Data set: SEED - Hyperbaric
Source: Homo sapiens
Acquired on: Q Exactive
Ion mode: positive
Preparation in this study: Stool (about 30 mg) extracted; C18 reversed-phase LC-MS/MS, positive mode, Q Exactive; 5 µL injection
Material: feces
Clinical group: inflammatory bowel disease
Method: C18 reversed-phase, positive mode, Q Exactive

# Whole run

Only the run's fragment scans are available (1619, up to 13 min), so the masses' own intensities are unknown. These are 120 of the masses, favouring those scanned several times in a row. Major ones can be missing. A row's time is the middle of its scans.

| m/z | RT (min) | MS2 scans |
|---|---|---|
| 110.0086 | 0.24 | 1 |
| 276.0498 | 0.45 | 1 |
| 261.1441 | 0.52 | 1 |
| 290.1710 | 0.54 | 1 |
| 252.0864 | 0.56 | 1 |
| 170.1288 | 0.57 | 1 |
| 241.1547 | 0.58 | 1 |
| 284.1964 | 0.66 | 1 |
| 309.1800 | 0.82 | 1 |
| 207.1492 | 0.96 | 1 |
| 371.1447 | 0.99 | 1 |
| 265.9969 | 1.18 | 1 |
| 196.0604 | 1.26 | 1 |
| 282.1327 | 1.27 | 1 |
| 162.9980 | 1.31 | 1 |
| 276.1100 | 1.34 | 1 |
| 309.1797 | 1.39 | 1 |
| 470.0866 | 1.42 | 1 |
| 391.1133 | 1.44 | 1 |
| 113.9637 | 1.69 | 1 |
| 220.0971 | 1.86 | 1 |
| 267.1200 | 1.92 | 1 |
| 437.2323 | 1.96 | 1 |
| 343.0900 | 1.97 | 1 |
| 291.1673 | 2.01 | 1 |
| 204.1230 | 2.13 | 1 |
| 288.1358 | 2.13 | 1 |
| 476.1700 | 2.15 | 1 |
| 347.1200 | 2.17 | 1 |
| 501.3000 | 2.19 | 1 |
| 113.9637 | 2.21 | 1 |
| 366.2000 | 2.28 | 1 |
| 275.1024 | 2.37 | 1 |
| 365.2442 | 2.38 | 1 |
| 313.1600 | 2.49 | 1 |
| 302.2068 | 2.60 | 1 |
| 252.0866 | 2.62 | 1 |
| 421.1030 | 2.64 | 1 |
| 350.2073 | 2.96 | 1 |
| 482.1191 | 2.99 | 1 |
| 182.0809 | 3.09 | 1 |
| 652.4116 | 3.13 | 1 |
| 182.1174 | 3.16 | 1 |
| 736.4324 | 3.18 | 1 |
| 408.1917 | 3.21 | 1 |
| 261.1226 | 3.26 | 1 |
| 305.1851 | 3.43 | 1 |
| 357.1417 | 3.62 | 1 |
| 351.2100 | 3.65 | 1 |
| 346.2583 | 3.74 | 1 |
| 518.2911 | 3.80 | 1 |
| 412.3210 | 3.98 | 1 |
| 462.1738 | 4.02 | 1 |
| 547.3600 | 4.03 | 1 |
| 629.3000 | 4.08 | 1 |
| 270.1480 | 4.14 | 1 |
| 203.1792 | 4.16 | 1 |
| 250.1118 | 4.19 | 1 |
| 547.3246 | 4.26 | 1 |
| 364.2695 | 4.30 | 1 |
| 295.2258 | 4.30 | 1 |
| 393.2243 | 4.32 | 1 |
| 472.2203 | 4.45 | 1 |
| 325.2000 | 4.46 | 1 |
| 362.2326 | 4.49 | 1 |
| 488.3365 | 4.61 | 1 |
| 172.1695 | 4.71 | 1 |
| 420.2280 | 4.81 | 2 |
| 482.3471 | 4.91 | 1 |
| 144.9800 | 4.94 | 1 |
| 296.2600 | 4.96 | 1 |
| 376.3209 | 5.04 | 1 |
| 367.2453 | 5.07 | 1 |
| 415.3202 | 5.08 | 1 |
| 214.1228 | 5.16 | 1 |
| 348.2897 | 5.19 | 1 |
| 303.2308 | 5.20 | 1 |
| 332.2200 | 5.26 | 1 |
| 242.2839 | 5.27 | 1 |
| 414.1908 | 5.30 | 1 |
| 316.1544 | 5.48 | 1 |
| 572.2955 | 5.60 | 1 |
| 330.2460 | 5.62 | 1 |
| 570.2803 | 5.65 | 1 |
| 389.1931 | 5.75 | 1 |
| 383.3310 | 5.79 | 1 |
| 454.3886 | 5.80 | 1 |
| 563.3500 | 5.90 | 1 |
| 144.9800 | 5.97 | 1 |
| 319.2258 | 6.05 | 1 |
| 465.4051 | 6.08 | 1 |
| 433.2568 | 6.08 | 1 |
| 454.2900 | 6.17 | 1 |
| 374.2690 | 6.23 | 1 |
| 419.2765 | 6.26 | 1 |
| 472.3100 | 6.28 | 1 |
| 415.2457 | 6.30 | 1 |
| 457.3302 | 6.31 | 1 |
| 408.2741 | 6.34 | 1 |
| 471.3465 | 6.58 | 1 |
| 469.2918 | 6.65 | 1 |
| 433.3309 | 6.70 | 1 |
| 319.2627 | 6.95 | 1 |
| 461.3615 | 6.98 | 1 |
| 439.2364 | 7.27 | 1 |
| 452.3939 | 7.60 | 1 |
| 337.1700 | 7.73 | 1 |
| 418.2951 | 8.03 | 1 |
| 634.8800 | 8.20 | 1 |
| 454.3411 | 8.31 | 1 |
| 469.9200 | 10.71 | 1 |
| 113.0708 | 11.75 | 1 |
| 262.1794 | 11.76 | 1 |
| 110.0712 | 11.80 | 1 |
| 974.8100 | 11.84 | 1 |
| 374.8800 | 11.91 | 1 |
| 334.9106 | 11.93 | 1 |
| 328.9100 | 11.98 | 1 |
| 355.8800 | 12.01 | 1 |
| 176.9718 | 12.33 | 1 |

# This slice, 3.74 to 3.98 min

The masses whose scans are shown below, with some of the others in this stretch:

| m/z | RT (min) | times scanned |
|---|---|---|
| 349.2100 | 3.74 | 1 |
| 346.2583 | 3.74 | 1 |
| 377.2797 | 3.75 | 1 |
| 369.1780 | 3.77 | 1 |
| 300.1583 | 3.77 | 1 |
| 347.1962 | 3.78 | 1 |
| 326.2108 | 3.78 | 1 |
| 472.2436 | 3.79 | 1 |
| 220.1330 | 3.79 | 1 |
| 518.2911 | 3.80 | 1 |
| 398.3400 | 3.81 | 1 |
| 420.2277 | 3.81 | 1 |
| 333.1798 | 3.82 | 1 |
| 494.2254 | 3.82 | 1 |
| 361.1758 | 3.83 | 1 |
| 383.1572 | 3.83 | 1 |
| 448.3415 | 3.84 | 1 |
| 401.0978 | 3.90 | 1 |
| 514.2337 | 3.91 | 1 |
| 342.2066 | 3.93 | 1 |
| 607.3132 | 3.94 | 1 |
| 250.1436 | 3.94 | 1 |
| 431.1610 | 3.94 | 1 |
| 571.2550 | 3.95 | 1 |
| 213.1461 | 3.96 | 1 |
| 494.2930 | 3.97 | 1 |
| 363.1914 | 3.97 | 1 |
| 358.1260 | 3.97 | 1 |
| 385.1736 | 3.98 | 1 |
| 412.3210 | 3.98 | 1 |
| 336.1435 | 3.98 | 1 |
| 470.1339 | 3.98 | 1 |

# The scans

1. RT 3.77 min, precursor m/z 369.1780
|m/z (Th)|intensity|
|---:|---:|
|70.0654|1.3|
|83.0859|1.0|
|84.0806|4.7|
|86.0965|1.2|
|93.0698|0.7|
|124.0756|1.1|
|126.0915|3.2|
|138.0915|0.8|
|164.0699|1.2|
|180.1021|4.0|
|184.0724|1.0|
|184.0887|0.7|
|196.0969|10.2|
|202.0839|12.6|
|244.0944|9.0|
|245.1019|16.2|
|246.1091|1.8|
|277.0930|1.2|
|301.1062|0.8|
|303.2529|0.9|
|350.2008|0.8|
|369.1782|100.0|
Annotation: Best ion formula, uncertain: C19H26N2NaO4+. (p = 0.62).
Peak formulas, by exact mass: 70.0654: C4H8N+ | 83.0859: C6H11+ | 84.0806: C5H10N+ | 86.0965: C5H12N+ | 93.0698: C7H9+ | 124.0756: C7H10NO+ | 126.0915: C7H12NO+ | 138.0915: C8H12NO+ | 164.0699: C9H10NO2+ | 180.1021: C10H14NO2+ | 196.0969: C10H14NO3+ | 202.0839: C10H13NNaO2+ | 244.0944: C12H15NNaO3+ | 245.1019: C12H16NNaO3+• | 246.1091: C12H17NNaO3+ | 369.1782: precursor

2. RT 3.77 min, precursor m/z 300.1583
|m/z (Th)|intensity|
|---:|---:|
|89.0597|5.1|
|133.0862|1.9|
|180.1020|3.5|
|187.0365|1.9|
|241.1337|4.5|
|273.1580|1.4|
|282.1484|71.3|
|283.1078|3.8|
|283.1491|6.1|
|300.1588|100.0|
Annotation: Best ion formula, uncertain: C18H22NO3+. (p = 0.80).
Peak formulas, by exact mass: 180.1020: C10H14NO2+ | 282.1484: C18H20NO2+ | 300.1588: precursor
Ranked candidates for C18H21NO3 [M+H]+: Erythravine, COc1cc2c(cc1OC)C13CC(O)C=CC1=CCN3CC2: 0.12 | something else: 0.88

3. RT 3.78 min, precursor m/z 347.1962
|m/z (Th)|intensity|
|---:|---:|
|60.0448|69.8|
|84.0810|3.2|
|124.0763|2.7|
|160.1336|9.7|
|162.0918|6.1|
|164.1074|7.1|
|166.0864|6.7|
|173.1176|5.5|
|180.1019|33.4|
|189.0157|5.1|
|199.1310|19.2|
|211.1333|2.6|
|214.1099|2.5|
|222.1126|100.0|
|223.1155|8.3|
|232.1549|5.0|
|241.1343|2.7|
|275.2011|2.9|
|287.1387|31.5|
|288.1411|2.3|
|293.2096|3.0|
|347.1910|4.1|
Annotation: Best ion formula, uncertain: C19H27N2O4+. (p = 0.55).
Peak formulas, by exact mass: 60.0448: C2H6NO+ | 160.1336: C8H18NO2+ | 162.0918: C10H12NO+ | 164.1074: C10H14NO+ | 166.0864: C9H12NO2+ | 173.1176: C9H17O3+ | 180.1019: C10H14NO2+ | 222.1126: C12H16NO3+ | 232.1549: C11H22NO4+ | 287.1387: C16H19N2O3+

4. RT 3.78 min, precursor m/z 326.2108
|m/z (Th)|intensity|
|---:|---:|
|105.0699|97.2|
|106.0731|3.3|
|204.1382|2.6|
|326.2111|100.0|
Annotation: Best ion formula, uncertain: C21H28NO2+. (p = 0.68).
Peak formulas, by exact mass: 105.0699: C8H9+ | 326.2111: precursor

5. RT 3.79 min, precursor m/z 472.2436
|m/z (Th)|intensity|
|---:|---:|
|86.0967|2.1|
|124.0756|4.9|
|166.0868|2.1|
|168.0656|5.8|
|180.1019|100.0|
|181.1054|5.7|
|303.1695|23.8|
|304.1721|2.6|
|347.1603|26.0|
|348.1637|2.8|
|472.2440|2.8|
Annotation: Best ion formula, uncertain: C25H34N3O6+. This ion alone may not settle the call. (p = 0.64).
Peak formulas, by exact mass: 124.0756: C7H10NO+ | 168.0656: C8H10NO3+ | 180.1019: C10H14NO2+ | 303.1695: C17H23N2O3+ | 347.1603: C18H23N2O5+ | 472.2440: precursor

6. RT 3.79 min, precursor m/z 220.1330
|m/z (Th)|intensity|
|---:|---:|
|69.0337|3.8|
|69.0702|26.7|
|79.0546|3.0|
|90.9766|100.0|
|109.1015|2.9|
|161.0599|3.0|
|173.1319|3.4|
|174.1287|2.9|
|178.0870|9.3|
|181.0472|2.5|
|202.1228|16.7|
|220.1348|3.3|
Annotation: Likely formula C13H17NO2 ([M+H]+, ion C13H18NO2+). Some main peaks are unassigned, so the spectrum may be mixed.

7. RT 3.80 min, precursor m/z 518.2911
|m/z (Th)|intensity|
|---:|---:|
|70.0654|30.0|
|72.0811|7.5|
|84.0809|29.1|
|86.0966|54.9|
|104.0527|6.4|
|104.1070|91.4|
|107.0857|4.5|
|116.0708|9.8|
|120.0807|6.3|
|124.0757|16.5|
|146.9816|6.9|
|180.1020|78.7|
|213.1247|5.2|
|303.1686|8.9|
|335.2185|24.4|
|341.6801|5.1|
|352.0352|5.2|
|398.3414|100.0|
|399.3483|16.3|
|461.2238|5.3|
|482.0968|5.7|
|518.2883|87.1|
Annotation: Best ion formula, uncertain: C27H45NNaO5S+. (p = 0.55).
Peak formulas, by exact mass: 70.0654: C4H8N+ | 72.0811: C4H10N+ | 84.0809: C5H10N+ | 86.0966: C5H12N+ | 104.0527: C4H10NS+ | 104.1070: C5H14NO+ | 107.0857: C8H11+ | 116.0708: C5H10NO2+ | 120.0807: C8H10N+ | 124.0757: C7H10NO+ | 180.1020: C10H14NO2+ | 213.1247: C13H18NaO+ | 335.2185: C18H32NaO4+ | 398.3414: C25H45NNaO+ | 518.2883: precursor

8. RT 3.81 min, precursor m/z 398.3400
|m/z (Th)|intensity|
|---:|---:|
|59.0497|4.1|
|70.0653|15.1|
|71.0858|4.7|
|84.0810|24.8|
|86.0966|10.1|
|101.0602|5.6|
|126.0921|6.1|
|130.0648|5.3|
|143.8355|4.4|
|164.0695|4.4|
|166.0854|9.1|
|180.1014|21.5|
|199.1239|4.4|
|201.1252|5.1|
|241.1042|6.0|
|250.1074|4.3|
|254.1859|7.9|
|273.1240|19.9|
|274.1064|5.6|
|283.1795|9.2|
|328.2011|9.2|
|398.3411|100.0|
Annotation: Low-mass fragments fit 130.0648 C9H8N+, 126.0921 C7H12NO+, 101.0602 C5H9O2+, 86.0966 C5H12N+, 84.0810 C5H10N+, 71.0858 C5H11+, 70.0653 C4H8N+, 59.0497 C3H7O+. Possible markers: 130.0648 (indole methylene), 86.0966 (leucine or isoleucine immonium), 84.0810 (lysine or pipecolate immonium).

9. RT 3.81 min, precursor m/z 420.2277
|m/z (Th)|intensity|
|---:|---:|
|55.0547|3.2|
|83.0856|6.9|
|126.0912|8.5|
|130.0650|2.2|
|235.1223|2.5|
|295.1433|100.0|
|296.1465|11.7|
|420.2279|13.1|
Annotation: Likely formula C25H29N3O3 ([M+H]+, ion C25H30N3O3+). (p = 0.70).
Peak formulas, by exact mass: 83.0856: C6H11+ | 126.0912: C7H12NO+ | 295.1433: C18H19N2O2+ | 420.2279: precursor

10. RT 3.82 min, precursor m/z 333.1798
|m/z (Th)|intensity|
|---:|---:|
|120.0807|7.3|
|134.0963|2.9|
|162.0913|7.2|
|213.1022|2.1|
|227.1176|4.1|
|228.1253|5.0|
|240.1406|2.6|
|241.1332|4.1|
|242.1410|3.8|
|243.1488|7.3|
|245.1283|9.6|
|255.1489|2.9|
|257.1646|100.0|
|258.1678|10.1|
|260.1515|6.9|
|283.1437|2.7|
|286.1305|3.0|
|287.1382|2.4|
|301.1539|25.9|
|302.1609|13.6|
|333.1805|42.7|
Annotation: Likely formula C18H24N2O4 ([M+H]+, ion C18H25N2O4+). (p = 0.98).
Peak formulas, by exact mass: 120.0807: C8H10N+ | 162.0913: C10H12NO+ | 227.1176: C14H15N2O+ | 241.1332: C15H17N2O+ | 243.1488: C15H19N2O+ | 245.1283: C14H17N2O2+ | 257.1646: C16H21N2O+ | 301.1539: C17H21N2O3+ | 333.1805: precursor

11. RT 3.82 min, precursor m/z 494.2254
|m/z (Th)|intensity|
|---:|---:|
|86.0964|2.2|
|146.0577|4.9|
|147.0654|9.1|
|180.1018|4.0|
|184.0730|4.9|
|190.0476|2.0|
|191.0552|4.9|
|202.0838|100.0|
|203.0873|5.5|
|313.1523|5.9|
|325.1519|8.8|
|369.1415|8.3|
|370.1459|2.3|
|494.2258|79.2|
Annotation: Best ion formula, uncertain: C25H33N3NaO6+. This ion alone may not settle the call. (p = 0.79).
Peak formulas, by exact mass: 146.0577: C7H9NNaO+ | 147.0654: C6H11O4+ | 191.0552: C7H11O6+ | 202.0838: C10H13NNaO2+ | 313.1523: C16H22N2NaO3+ | 325.1519: C17H22N2NaO3+ | 369.1415: C18H22N2NaO5+ | 494.2258: precursor

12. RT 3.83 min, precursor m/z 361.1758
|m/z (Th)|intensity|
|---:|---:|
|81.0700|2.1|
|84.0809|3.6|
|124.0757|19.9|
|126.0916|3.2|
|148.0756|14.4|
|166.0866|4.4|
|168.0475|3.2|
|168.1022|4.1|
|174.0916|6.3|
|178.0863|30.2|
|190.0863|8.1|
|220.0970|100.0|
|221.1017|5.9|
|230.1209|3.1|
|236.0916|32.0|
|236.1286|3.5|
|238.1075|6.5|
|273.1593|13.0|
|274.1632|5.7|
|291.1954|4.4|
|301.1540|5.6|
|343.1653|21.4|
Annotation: Likely formula C19H24N2O5 ([M+H]+, ion C19H25N2O5+). (p = 0.73).
Peak formulas, by exact mass: 124.0757: C7H10NO+ | 148.0756: C9H10NO+ | 166.0866: C9H12NO2+ | 168.1022: C9H14NO2+ | 174.0916: C11H12NO+ | 178.0863: C10H12NO2+ | 190.0863: C11H12NO2+ | 220.0970: C12H14NO3+ | 236.0916: C12H14NO4+ | 238.1075: C12H16NO4+ | 273.1593: C16H21N2O2+ | 301.1540: C17H21N2O3+ | 343.1653: C19H23N2O4+

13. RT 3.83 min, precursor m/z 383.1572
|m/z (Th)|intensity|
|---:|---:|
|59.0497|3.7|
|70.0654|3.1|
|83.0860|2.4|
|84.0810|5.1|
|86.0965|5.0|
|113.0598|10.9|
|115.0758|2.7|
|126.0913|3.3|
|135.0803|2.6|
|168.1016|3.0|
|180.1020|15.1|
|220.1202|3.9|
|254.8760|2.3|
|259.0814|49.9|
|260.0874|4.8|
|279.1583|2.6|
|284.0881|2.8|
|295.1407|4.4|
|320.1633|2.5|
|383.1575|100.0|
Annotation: Appears at about the same time as scan 12, and together they fit one molecule, C19H24N2O5, as [M+H]+ there and [M+Na]+ here. That would make the ion C19H24N2NaO5+.
Peak formulas, by exact mass: 59.0497: C3H7O+ | 70.0654: C4H8N+ | 83.0860: C6H11+ | 84.0810: C5H10N+ | 86.0965: C5H12N+ | 113.0598: C6H9O2+ | 115.0758: C6H11O2+ | 126.0913: C7H12NO+ | 135.0803: C9H11O+ | 168.1016: C9H14NO2+ | 180.1020: C10H14NO2+ | 259.0814: C12H14NNaO4+• | 279.1583: C16H23O4+ | 284.0881: C14H15NNaO4+ | 295.1407: C16H20N2NaO2+ | 383.1575: precursor

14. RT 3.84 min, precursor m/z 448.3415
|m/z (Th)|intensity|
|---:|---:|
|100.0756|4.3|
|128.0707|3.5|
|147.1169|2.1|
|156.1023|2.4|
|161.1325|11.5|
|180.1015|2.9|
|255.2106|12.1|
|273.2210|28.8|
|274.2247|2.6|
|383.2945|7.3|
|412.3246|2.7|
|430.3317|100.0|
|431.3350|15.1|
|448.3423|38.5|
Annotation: The ion is C27H46NO4+. (p = 1.00).
Peak formulas, by exact mass: 100.0756: C5H10NO+ | 161.1325: C12H17+ | 255.2106: C19H27+ | 273.2210: C19H29O+ | 383.2945: C26H39O2+ | 430.3317: C27H44NO3+ | 448.3423: precursor

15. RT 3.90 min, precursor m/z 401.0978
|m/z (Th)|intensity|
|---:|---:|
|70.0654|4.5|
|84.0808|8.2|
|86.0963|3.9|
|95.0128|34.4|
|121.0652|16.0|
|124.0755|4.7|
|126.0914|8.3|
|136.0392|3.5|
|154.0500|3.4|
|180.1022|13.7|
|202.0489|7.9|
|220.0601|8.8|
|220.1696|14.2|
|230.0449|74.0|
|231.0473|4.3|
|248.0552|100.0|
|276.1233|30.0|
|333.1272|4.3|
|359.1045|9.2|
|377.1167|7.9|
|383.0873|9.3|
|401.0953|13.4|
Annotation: Low-mass fragments fit 126.0914 C7H12NO+, 121.0652 C8H9O+, 95.0128 C5H3O2+, 84.0808 C5H10N+.

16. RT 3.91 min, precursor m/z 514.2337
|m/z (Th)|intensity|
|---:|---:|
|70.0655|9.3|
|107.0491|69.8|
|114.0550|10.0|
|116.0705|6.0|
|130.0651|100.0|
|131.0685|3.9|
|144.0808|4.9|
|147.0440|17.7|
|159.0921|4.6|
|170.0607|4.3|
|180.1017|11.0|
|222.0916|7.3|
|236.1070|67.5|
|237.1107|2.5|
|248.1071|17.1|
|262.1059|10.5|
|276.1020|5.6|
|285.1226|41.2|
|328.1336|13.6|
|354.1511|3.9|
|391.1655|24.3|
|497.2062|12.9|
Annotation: Likely formula C30H31N3O5 ([M+H]+, ion C30H32N3O5+). (p = 0.71).
Peak formulas, by exact mass: 70.0655: C4H8N+ | 107.0491: C7H7O+ | 114.0550: C5H8NO2+ | 116.0705: C5H10NO2+ | 130.0651: C9H8N+ | 144.0808: C10H10N+ | 147.0440: C9H7O2+ | 159.0921: C10H11N2+ | 170.0607: C11H8NO+ | 180.1017: C10H14NO2+ | 222.0916: C15H12NO+ | 236.1070: C16H14NO+ | 248.1071: C17H14NO+ | 276.1020: C18H14NO2+ | 285.1226: C16H17N2O3+ | 328.1336: C22H18NO2+ | 391.1655: C23H23N2O4+ | 497.2062: C30H29N2O5+

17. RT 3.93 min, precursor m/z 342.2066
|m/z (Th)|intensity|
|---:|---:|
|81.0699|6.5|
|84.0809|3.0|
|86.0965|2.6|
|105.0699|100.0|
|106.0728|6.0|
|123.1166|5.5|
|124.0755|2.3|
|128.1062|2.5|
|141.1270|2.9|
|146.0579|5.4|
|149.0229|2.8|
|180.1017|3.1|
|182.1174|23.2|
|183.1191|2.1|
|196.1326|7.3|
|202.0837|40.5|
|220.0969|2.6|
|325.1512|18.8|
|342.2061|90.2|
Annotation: Best ion formula, uncertain: C21H28NO3+. (p = 0.60).
Peak formulas, by exact mass: 81.0699: C6H9+ | 105.0699: C8H9+ | 123.1166: C9H15+ | 182.1174: C10H16NO2+ | 196.1326: C11H18NO2+ | 342.2061: precursor

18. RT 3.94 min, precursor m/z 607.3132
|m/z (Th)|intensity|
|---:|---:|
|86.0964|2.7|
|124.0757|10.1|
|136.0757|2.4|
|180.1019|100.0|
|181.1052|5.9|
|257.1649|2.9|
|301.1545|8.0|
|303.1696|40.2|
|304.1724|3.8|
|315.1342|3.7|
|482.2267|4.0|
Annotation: Likely formula C33H42N4O7 ([M+H]+, ion C33H43N4O7+). (p = 0.89). Class: Tetrapyrroles and derivatives.
Peak formulas, by exact mass: 124.0757: C7H10NO+ | 180.1019: C10H14NO2+ | 301.1545: C17H21N2O3+ | 303.1696: C17H23N2O3+ | 482.2267: C26H32N3O6+

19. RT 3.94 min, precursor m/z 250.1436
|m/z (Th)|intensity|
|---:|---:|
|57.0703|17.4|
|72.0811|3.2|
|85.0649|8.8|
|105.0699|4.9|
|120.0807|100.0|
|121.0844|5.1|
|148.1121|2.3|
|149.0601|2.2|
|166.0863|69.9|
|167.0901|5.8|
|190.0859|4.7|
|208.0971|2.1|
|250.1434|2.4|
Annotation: The ion is C14H20NO3+. (p = 1.00).
Peak formulas, by exact mass: 57.0703: C4H9+ | 85.0649: C5H9O+ | 105.0699: C8H9+ | 120.0807: C8H10N+ | 166.0863: C9H12NO2+ | 190.0859: C11H12NO2+ | 250.1434: precursor

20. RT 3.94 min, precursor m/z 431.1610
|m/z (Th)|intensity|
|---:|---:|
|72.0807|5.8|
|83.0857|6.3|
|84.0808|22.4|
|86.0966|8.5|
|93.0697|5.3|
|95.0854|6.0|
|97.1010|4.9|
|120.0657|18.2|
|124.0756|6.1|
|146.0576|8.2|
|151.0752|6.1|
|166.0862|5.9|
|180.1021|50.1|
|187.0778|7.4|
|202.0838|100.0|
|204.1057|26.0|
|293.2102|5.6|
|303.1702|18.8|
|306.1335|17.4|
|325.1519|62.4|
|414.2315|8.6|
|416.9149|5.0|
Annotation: Low-mass fragments fit 124.0756 C7H10NO+, 120.0657 C4H10NO3+, 95.0854 C7H11+, 93.0697 C7H9+, 86.0966 C5H12N+, 84.0808 C5H10N+, 83.0857 C6H11+, 72.0807 C4H10N+. Possible markers: 84.0808 (lysine or pipecolate immonium). Formula candidates: C20H28N2NaO5S+ 0.17; C22H24FN2O6+ 0.14.

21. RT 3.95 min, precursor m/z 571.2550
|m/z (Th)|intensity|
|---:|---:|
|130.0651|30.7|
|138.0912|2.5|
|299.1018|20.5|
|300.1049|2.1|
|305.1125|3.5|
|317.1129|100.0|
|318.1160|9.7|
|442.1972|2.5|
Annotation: Likely formula C32H34N4O6 ([M+H]+, ion C32H35N4O6+). (p = 0.81).
Peak formulas, by exact mass: 130.0651: C9H8N+ | 299.1018: C16H15N2O4+ | 317.1129: C16H17N2O5+

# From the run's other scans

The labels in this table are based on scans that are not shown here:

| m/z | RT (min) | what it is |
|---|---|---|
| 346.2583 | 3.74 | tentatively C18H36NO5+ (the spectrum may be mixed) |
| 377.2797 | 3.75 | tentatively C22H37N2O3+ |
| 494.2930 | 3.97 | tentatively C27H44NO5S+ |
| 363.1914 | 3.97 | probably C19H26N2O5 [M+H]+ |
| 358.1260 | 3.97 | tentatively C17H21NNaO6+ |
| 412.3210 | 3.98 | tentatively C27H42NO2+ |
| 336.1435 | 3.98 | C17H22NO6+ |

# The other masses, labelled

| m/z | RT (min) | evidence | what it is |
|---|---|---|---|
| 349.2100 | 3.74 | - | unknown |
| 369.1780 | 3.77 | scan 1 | tentatively C19H26N2NaO4+ |
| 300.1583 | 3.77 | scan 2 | tentatively C18H22NO3+ |
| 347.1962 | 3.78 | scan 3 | tentatively C19H27N2O4+ |
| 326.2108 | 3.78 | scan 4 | tentatively C21H28NO2+ |
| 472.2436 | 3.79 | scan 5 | tentatively C25H34N3O6+ |
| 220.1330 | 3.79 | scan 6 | probably C13H17NO2 [M+H]+ (the spectrum may be mixed) |
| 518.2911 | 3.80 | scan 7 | tentatively C27H45NNaO5S+ |
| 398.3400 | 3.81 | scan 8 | unknown |
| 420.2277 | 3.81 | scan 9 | probably C25H29N3O3 [M+H]+ |
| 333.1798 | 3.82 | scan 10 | probably C18H24N2O4 [M+H]+ |
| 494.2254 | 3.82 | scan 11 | tentatively C25H33N3NaO6+ |
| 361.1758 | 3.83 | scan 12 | probably C19H24N2O5 [M+H]+ |
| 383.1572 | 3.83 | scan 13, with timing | probably [M+Na]+ of the molecule that gives 361.1758 (C19H24N2O5) |
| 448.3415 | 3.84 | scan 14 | C27H46NO4+ |
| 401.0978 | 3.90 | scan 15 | unknown |
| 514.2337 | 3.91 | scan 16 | probably C30H31N3O5 [M+H]+ |
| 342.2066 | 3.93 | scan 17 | tentatively C21H28NO3+ |
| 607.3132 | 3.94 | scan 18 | probably C33H42N4O7 [M+H]+ |
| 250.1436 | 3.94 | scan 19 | C14H20NO3+ |
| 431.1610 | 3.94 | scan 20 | unknown |
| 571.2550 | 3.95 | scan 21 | probably C32H34N4O6 [M+H]+ |
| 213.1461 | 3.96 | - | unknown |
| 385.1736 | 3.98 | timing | probably [M+Na]+ of the molecule that gives 363.1914 (C19H26N2O5) |
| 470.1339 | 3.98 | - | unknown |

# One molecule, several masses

- At 3.83 min, 2 masses probably come from one molecule, C19H24N2O5: 361.1758 [M+H]+ and 383.1572 [M+Na]+.
- At 3.97 min, 2 masses probably come from one molecule, C19H26N2O5: 363.1914 [M+H]+ and 385.1736 [M+Na]+.